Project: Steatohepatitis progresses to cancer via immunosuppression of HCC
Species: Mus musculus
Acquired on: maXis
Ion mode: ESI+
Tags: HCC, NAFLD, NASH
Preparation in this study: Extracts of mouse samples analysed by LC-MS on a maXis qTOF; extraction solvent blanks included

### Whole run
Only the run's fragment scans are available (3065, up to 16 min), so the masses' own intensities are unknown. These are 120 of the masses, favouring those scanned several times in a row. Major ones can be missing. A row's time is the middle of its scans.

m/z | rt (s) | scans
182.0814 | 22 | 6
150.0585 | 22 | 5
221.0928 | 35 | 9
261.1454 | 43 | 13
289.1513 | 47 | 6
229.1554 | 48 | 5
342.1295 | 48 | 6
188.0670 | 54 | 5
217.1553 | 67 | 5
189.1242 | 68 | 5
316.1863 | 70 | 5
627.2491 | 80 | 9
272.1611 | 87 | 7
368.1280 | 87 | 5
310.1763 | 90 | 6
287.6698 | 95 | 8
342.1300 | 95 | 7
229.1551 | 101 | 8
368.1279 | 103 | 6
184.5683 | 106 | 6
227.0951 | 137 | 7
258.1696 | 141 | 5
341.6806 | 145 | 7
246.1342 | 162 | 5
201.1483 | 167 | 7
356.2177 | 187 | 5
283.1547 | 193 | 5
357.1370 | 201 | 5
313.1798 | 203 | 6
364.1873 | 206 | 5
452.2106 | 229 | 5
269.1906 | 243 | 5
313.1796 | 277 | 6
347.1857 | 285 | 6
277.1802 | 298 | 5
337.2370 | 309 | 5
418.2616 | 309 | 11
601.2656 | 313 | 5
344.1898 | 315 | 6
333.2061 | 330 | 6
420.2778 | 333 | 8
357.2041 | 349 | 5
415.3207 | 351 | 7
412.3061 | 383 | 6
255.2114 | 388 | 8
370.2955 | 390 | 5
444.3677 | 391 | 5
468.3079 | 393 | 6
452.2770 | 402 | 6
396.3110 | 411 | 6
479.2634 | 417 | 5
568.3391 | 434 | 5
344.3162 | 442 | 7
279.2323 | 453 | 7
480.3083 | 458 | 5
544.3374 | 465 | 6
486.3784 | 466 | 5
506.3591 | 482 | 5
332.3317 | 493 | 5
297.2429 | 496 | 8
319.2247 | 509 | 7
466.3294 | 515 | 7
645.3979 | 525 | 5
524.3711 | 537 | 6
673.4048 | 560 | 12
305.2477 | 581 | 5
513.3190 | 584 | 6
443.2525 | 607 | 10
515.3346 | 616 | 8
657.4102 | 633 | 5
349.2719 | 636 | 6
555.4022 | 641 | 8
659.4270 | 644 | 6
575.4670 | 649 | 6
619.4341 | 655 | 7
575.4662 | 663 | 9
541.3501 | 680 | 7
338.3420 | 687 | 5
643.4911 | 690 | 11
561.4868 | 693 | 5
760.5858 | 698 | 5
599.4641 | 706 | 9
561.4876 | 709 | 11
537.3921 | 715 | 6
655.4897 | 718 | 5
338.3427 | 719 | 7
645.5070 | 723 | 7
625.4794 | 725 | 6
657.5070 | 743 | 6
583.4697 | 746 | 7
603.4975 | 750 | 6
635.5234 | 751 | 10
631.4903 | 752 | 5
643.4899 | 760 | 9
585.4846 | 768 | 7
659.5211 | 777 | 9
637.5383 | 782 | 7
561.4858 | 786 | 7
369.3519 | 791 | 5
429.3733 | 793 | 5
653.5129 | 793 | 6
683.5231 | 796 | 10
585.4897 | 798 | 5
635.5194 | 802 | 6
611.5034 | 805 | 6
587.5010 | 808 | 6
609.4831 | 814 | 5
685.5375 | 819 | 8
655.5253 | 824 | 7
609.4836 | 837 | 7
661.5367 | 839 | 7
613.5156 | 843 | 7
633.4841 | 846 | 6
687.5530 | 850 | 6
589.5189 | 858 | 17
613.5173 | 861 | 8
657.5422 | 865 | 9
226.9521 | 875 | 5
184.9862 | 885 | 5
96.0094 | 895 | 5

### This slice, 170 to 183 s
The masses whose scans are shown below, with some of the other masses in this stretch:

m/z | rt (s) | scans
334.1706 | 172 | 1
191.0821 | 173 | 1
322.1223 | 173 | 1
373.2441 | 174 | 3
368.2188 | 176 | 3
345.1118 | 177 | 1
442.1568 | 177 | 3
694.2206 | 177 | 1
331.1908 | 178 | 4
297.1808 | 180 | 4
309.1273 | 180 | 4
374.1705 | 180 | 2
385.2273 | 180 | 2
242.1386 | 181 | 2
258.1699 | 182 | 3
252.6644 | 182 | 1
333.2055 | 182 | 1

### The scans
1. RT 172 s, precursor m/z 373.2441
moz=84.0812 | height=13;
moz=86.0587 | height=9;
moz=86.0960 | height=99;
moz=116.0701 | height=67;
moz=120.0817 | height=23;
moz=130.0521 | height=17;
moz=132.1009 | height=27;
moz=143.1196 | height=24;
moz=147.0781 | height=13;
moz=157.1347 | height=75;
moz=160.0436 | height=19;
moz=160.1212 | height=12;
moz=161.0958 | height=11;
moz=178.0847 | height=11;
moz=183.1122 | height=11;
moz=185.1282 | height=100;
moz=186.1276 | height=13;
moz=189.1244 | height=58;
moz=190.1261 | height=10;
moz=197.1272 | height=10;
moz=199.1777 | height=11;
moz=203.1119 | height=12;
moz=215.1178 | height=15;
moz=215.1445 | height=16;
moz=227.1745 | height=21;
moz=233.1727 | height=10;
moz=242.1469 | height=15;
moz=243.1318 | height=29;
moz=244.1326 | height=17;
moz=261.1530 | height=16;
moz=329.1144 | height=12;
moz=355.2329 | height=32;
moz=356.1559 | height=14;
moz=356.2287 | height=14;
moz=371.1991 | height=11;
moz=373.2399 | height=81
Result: Losses from the precursor: H2O to 355.2329. Fragments with one fitting formula: 120.0817 C8H10N+, 116.0701 C5H10NO2+, 86.0960 C5H12N+, 84.0812 C5H10N+. Often a marker: 120.0817 (phenylalanine immonium), 86.0960 (leucine or isoleucine immonium); isomers are possible.

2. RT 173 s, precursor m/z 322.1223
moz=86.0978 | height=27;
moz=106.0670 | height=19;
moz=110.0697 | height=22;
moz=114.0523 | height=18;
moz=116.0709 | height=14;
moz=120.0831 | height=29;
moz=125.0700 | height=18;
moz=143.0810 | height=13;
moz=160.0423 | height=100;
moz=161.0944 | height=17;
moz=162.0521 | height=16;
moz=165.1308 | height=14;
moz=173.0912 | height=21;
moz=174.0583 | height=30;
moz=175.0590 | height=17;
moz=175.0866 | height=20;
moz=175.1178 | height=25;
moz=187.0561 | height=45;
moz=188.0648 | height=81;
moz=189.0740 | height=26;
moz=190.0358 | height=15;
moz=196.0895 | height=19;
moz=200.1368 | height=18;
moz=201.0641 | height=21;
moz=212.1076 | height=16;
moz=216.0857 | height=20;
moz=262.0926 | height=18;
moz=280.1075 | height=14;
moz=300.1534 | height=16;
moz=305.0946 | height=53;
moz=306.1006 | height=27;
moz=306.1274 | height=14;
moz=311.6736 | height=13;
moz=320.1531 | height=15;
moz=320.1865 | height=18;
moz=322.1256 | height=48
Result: Fragments with one fitting formula: 143.0810 C6H11N2O2+, 116.0709 C5H10NO2+.

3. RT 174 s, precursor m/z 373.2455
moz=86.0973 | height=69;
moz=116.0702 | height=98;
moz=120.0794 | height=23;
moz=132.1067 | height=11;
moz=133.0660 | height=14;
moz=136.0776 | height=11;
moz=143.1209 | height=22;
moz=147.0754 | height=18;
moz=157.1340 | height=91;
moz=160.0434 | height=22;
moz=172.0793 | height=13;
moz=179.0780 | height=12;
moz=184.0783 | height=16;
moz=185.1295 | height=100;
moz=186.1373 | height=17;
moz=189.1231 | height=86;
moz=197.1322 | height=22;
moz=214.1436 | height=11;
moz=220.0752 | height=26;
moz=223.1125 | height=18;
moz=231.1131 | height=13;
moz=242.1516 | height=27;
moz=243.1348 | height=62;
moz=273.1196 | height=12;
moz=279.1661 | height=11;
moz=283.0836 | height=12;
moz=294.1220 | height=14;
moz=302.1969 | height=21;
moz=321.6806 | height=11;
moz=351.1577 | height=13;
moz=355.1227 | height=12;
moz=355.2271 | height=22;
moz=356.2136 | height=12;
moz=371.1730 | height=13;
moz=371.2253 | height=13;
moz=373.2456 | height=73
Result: Best ion formula, uncertain: C17H33N4O5+. This scan alone may not settle the call. Estimated probability 0.74.
Assigned peaks:
- 86.0973 = C5H12N+
- 116.0702 = C5H10NO2+
- 157.1340 = C8H17N2O+
- 179.0780 = C4H11N4O4+
- 185.1295 = C9H17N2O2+
- 189.1231 = C8H17N2O3+
- 197.1322 = C15H17+
- 214.1436 = C11H20NO3+
- 243.1348 = C11H19N2O4+
- 273.1196 = C10H17N4O5+
- 279.1661 = C10H23N4O5+ (loss of C7H10)
- 302.1969 = C15H28NO5+ (loss of C2H5N3)
- 373.2456 = precursor

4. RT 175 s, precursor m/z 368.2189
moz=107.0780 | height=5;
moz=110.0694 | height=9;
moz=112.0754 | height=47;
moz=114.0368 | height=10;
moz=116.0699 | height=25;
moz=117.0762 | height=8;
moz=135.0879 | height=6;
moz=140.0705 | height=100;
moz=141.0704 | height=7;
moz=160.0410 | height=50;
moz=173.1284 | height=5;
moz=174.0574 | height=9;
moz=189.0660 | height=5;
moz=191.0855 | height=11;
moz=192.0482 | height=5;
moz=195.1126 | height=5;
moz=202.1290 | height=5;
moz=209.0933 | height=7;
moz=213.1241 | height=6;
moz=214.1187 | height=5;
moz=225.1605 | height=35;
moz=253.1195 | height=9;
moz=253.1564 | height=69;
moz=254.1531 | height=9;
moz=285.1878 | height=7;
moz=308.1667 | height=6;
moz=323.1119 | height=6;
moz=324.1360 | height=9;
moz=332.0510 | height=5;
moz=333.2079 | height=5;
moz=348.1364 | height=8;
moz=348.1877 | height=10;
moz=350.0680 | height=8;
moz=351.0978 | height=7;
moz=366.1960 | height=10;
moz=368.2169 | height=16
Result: Ion C18H30N3O5+, likely [M+H]+ of C18H29N3O5; structure open. This scan alone may not settle the call. Estimated probability 0.74.
Possible structures for C18H29N3O5 [M+H]+ (probability):
- CCC(C)C(NC(=O)C1CCCN1C(C)=O)C(=O)N1CCCC1C(=O)O (in silico): 6%
- CC(=O)N1CCCC1C(=O)NC(CC(C)C)C(=O)N1CCCC1C(=O)O (in silico): 4%
- none of these: 90%
Assigned peaks:
- 112.0754 = C6H10NO+
- 116.0699 = C5H10NO2+
- 140.0705 = C7H10NO2+
- 141.0704 = C11H9+
- 173.1284 = C8H17N2O2+
- 189.0660 = C10H9N2O2+
- 191.0855 = C15H11+
- 195.1126 = C10H15N2O2+
- 209.0933 = C10H13N2O3+
- 213.1241 = C10H17N2O3+
- 214.1187 = C9H16N3O3+
- 225.1605 = C12H21N2O2+
- 253.1195 = C12H17N2O4+
- 253.1564 = C16H19N3+•
- 254.1531 = C17H20NO+
- 368.2169 = precursor

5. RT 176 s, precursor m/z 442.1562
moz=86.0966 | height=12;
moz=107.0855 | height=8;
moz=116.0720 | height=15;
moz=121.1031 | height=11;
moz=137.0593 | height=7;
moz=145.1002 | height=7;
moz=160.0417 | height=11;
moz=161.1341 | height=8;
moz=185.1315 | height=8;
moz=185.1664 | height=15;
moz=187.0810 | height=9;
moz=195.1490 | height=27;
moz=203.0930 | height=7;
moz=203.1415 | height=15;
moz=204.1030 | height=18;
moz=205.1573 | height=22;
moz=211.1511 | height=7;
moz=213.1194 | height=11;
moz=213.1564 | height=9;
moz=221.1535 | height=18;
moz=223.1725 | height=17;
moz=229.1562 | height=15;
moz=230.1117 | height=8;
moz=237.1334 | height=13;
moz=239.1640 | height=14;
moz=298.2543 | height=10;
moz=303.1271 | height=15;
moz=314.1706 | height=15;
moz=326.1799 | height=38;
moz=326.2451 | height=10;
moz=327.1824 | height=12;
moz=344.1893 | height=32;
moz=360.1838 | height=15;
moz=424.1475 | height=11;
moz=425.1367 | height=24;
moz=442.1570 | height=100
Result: Losses from the precursor: H2O to 424.1475. Fragments with one fitting formula: 107.0855 C8H11+, 86.0966 C5H12N+. Often a marker: 86.0966 (leucine or isoleucine immonium); isomers are possible.

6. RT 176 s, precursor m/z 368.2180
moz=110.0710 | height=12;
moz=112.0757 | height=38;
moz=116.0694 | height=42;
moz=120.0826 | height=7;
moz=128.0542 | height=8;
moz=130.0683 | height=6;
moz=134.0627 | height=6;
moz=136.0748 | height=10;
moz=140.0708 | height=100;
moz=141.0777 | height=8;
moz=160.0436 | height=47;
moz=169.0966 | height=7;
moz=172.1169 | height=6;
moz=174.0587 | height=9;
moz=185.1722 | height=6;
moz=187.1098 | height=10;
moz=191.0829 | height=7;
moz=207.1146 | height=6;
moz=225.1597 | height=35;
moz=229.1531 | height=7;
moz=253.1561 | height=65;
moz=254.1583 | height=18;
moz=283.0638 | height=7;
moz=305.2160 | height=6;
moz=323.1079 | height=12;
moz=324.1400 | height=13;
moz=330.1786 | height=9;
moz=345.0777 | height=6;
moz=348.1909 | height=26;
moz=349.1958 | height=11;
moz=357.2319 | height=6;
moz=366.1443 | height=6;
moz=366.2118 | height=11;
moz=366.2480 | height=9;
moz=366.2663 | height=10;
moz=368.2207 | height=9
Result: Ion C18H30N3O5+, likely [M+H]+ of C18H29N3O5; structure open. Estimated probability 0.81.
Possible structures for C18H29N3O5 [M+H]+ (probability):
- CCC(C)C(NC(=O)C1CCCN1C(C)=O)C(=O)N1CCCC1C(=O)O (in silico): 8%
- CC(=O)N1CCCC1C(=O)NC(CC(C)C)C(=O)N1CCCC1C(=O)O (in silico): 6%
- none of these: 86%
Assigned peaks:
- 110.0710 = C5H8N3+
- 112.0757 = C6H10NO+
- 136.0748 = C8H10NO+
- 140.0708 = C7H10NO2+
- 169.0966 = C8H13N2O2+
- 225.1597 = C12H21N2O2+
- 253.1561 = C13H21N2O3+
- 368.2207 = precursor

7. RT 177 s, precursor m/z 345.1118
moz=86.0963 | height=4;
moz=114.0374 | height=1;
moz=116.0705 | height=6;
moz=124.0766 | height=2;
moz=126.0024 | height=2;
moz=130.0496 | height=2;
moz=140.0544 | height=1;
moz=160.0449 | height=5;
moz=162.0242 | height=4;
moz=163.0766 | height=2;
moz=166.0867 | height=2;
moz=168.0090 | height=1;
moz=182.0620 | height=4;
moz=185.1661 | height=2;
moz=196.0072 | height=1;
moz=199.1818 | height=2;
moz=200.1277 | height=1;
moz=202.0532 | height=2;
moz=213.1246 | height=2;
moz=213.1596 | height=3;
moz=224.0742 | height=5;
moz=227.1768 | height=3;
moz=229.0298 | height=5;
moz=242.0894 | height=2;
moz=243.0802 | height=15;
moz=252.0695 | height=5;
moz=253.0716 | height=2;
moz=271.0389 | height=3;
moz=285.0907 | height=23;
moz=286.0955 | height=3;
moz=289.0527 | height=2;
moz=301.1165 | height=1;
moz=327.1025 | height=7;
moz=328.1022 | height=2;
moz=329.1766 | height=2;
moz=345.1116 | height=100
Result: Best ion formula, uncertain: C14H21N2O6S+. Estimated probability 0.56.
Assigned peaks:
- 86.0963 = C5H12N+
- 114.0374 = C5H8NS+
- 116.0705 = C5H10NO2+
- 124.0766 = C7H10NO+
- 126.0024 = CH4NO6+
- 130.0496 = C5H8NO3+
- 140.0544 = C3H10NO5+
- 162.0242 = C8H6N2S+•
- 166.0867 = C9H12NO2+
- 196.0072 = C8H6NO3S+
- 200.1277 = C10H18NO3+
- 202.0532 = C8H12NO3S+
- 213.1246 = C10H17N2O3+
- 213.1596 = C11H21N2O2+
- 224.0742 = C11H14NO2S+
- 242.0894 = C10H14N2O5+•
- 243.0802 = C10H15N2O3S+
- 252.0695 = C12H14NO3S+ (loss of C2H7NO3)
- 271.0389 = C10H11N2O5S+ (loss of C4H10O)
- 285.0907 = C12H17N2O4S+ (loss of C2H4O2)
- 327.1025 = C14H19N2O5S+ (loss of H2O)
- 345.1116 = precursor

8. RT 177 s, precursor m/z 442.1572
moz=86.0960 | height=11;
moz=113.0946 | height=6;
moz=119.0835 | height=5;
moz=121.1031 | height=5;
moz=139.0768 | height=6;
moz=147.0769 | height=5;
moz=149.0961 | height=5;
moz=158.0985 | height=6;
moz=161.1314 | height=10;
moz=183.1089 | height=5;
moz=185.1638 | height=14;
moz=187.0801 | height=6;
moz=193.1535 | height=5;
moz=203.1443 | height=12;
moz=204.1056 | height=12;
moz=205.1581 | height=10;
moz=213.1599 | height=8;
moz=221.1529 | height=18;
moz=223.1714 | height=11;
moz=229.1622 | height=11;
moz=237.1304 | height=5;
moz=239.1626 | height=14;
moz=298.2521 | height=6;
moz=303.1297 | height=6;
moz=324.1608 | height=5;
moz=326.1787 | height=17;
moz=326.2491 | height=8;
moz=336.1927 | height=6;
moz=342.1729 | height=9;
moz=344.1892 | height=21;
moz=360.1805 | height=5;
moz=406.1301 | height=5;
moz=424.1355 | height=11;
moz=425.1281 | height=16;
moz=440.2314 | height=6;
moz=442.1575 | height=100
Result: Fragments with one fitting formula: 86.0960 C5H12N+. Often a marker: 86.0960 (leucine or isoleucine immonium); isomers are possible.

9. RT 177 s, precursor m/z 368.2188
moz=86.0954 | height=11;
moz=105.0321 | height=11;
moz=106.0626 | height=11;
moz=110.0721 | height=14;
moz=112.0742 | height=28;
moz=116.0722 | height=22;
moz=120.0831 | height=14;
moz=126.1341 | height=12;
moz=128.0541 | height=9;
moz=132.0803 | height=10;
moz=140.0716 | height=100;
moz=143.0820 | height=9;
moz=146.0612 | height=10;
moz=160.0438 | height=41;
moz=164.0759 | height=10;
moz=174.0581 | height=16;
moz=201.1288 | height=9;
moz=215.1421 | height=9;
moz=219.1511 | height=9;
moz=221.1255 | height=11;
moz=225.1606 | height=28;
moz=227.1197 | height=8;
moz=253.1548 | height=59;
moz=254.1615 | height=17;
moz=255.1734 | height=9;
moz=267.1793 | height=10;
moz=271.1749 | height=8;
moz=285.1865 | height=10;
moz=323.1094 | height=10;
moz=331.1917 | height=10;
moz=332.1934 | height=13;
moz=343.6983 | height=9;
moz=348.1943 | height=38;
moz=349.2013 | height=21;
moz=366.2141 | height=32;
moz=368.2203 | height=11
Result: Best ion formula, uncertain: C18H30N3O5+. Estimated probability 0.58.
Assigned peaks:
- 105.0321 = C5H3N3+•
- 110.0721 = C5H8N3+
- 132.0803 = C9H10N+
- 140.0716 = C7H10NO2+
- 143.0820 = C6H11N2O2+
- 225.1606 = C12H21N2O2+
- 253.1548 = C13H21N2O3+
- 254.1615 = C13H22N2O3+•
- 349.2013 = C18H27N3O4+•

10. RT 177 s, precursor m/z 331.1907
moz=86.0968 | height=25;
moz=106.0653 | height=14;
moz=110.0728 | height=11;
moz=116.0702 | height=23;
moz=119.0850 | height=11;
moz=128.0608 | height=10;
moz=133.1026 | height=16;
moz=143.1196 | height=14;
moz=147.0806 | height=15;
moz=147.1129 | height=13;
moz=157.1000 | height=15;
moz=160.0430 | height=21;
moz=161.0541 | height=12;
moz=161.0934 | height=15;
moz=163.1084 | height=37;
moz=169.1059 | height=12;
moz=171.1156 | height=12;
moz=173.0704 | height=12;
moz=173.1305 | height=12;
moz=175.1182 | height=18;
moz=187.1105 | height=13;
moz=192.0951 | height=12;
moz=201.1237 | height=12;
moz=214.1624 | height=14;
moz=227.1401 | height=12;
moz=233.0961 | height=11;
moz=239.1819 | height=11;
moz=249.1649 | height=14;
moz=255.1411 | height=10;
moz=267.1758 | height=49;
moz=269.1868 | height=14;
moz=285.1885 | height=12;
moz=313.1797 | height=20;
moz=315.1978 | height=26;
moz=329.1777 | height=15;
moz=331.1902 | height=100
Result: Losses from the precursor: H2O to 313.1797, CH2O2 + H2O to 267.1758. Fragments with one fitting formula: 147.1129 C6H15N2O2+, 119.0850 C9H11+, 116.0702 C5H10NO2+, 106.0653 C7H8N+, 86.0968 C5H12N+. Often a marker: 86.0968 (leucine or isoleucine immonium); isomers are possible.

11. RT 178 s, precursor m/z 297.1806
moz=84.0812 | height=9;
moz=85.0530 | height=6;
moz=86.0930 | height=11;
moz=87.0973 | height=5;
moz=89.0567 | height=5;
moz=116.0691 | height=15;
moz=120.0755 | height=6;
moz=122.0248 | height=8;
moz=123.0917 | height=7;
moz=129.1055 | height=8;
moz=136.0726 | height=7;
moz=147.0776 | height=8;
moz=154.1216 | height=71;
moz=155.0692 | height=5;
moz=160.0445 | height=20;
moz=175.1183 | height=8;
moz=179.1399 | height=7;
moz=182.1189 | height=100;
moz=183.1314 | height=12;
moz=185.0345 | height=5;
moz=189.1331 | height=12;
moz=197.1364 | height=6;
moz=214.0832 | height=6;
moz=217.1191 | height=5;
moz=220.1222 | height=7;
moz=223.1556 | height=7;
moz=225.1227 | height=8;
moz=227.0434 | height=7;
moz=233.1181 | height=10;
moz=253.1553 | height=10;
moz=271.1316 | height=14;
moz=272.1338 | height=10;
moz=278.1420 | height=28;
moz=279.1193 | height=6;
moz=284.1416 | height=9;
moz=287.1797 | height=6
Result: Best ion formula, uncertain: C15H25N2O4+.

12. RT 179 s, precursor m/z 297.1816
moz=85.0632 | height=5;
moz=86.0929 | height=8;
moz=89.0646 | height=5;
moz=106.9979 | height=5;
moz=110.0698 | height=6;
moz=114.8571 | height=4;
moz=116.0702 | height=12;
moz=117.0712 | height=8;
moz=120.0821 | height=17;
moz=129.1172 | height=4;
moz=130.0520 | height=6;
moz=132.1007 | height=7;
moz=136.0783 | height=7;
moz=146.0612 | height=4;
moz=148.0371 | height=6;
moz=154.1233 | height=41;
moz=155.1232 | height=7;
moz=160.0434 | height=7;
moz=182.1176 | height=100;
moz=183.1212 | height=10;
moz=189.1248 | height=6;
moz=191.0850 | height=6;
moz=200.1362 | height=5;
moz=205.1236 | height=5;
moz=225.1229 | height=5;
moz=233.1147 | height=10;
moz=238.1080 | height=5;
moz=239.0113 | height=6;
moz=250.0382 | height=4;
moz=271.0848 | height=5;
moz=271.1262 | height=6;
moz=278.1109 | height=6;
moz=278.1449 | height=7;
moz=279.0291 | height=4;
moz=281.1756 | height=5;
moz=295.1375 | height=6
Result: Ion C15H25N2O4+, likely [M+H]+ of C15H24N2O4; structure open. This scan alone may not settle the call. Estimated probability 0.75.
Assigned peaks:
- 116.0702 = C5H10NO2+
- 154.1233 = C9H16NO+
- 182.1176 = C10H16NO2+
- 205.1236 = C13H17O2+ (loss of C2H8N2O2)
- 225.1229 = C11H17N2O3+ (loss of C4H8O)
- 238.1080 = C12H16NO4+ (loss of C3H9N)

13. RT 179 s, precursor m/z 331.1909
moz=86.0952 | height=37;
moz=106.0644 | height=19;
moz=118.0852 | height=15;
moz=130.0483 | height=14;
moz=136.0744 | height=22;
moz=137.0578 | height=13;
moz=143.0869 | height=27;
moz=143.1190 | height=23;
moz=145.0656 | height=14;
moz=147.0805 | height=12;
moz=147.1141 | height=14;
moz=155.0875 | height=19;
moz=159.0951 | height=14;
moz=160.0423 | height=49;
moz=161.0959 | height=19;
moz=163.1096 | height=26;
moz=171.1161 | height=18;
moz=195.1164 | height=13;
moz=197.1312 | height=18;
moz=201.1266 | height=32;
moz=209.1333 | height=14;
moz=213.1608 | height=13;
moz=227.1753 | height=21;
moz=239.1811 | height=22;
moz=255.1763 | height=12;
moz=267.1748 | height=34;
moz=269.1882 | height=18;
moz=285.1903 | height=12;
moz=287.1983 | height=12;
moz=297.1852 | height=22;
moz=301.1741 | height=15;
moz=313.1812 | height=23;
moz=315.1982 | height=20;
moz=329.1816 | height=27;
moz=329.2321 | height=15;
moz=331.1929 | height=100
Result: Losses from the precursor: H2O to 313.1812, CH2O2 + H2O to 267.1748. Fragments with one fitting formula: 171.1161 C13H15+, 106.0644 C7H8N+.

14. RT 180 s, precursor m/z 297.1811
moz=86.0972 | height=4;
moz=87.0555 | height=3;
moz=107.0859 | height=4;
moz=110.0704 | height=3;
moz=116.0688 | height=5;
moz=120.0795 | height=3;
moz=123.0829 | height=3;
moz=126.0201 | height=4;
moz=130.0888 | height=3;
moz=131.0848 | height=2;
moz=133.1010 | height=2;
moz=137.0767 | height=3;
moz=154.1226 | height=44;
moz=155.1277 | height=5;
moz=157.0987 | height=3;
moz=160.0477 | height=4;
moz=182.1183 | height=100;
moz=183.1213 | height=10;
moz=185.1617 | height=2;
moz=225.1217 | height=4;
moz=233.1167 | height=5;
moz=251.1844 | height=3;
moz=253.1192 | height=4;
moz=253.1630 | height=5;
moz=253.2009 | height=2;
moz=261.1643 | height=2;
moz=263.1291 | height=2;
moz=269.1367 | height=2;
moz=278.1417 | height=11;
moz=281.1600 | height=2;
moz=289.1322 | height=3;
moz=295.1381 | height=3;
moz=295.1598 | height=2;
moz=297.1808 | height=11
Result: Ion C15H25N2O4+, likely [M+H]+ of C15H24N2O4; structure open. This scan alone may not settle the call. Estimated probability 0.76.
Assigned peaks:
- 86.0972 = C5H12N+
- 107.0859 = C8H11+
- 154.1226 = C9H16NO+
- 182.1183 = C10H16NO2+
- 233.1167 = C14H17O3+
- 297.1808 = precursor

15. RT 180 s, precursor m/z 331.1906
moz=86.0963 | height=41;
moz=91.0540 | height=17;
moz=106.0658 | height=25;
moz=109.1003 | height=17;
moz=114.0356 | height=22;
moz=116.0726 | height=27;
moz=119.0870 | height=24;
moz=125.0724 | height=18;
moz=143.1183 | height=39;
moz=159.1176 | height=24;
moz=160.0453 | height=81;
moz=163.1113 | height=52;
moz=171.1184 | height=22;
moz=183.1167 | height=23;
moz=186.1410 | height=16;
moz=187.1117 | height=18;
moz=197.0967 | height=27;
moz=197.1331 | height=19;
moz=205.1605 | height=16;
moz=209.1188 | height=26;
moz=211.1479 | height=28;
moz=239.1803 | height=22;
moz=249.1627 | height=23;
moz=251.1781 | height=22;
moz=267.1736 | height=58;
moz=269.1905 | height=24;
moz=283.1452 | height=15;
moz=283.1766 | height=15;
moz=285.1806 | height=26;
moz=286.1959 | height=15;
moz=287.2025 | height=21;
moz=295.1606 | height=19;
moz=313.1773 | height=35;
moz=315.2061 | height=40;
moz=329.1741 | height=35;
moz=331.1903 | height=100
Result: Losses from the precursor: CH2O2 + H2O to 267.1736. Fragments with one fitting formula: 159.1176 C12H15+, 143.1183 C7H15N2O+, 109.1003 C8H13+, 106.0658 C7H8N+, 91.0540 C7H7+, 86.0963 C5H12N+. Often a marker: 91.0540 (benzyl or tropylium), 86.0963 (leucine or isoleucine immonium); isomers are possible.

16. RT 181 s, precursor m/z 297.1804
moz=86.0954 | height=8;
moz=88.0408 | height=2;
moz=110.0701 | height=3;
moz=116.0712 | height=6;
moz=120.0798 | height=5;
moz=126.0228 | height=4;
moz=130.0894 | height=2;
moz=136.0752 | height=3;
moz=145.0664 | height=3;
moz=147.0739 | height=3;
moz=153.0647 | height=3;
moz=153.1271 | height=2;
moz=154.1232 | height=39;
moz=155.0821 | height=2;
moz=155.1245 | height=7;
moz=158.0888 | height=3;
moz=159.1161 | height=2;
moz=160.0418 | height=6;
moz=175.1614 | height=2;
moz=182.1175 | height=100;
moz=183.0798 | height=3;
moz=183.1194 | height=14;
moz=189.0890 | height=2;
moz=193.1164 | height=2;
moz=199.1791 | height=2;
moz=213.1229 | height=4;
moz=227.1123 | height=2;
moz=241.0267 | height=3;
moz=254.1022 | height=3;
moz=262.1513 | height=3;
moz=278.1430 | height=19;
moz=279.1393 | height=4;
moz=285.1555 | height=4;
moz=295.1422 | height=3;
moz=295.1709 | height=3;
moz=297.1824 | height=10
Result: Ion C15H25N2O4+, likely [M+H]+ of C15H24N2O4; structure open. This scan alone may not settle the call. Estimated probability 0.77.
Assigned peaks:
- 116.0712 = C5H10NO2+
- 154.1232 = C9H16NO+
- 182.1175 = C10H16NO2+
- 297.1824 = precursor

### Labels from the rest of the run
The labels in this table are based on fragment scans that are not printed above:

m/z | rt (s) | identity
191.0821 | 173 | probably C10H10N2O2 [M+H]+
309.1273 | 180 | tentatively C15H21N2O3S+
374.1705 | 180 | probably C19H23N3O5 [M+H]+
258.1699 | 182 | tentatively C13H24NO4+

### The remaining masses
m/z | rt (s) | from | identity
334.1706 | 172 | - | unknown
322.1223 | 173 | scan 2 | unknown
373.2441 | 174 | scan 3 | tentatively C17H33N4O5+
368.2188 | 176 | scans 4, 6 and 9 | probably C18H29N3O5 [M+H]+
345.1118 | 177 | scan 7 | tentatively C14H21N2O6S+
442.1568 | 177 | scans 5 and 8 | unknown
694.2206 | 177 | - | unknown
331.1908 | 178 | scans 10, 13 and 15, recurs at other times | unknown (perhaps background, or a peak's tail)
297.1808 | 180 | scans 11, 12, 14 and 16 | probably C15H24N2O4 [M+H]+
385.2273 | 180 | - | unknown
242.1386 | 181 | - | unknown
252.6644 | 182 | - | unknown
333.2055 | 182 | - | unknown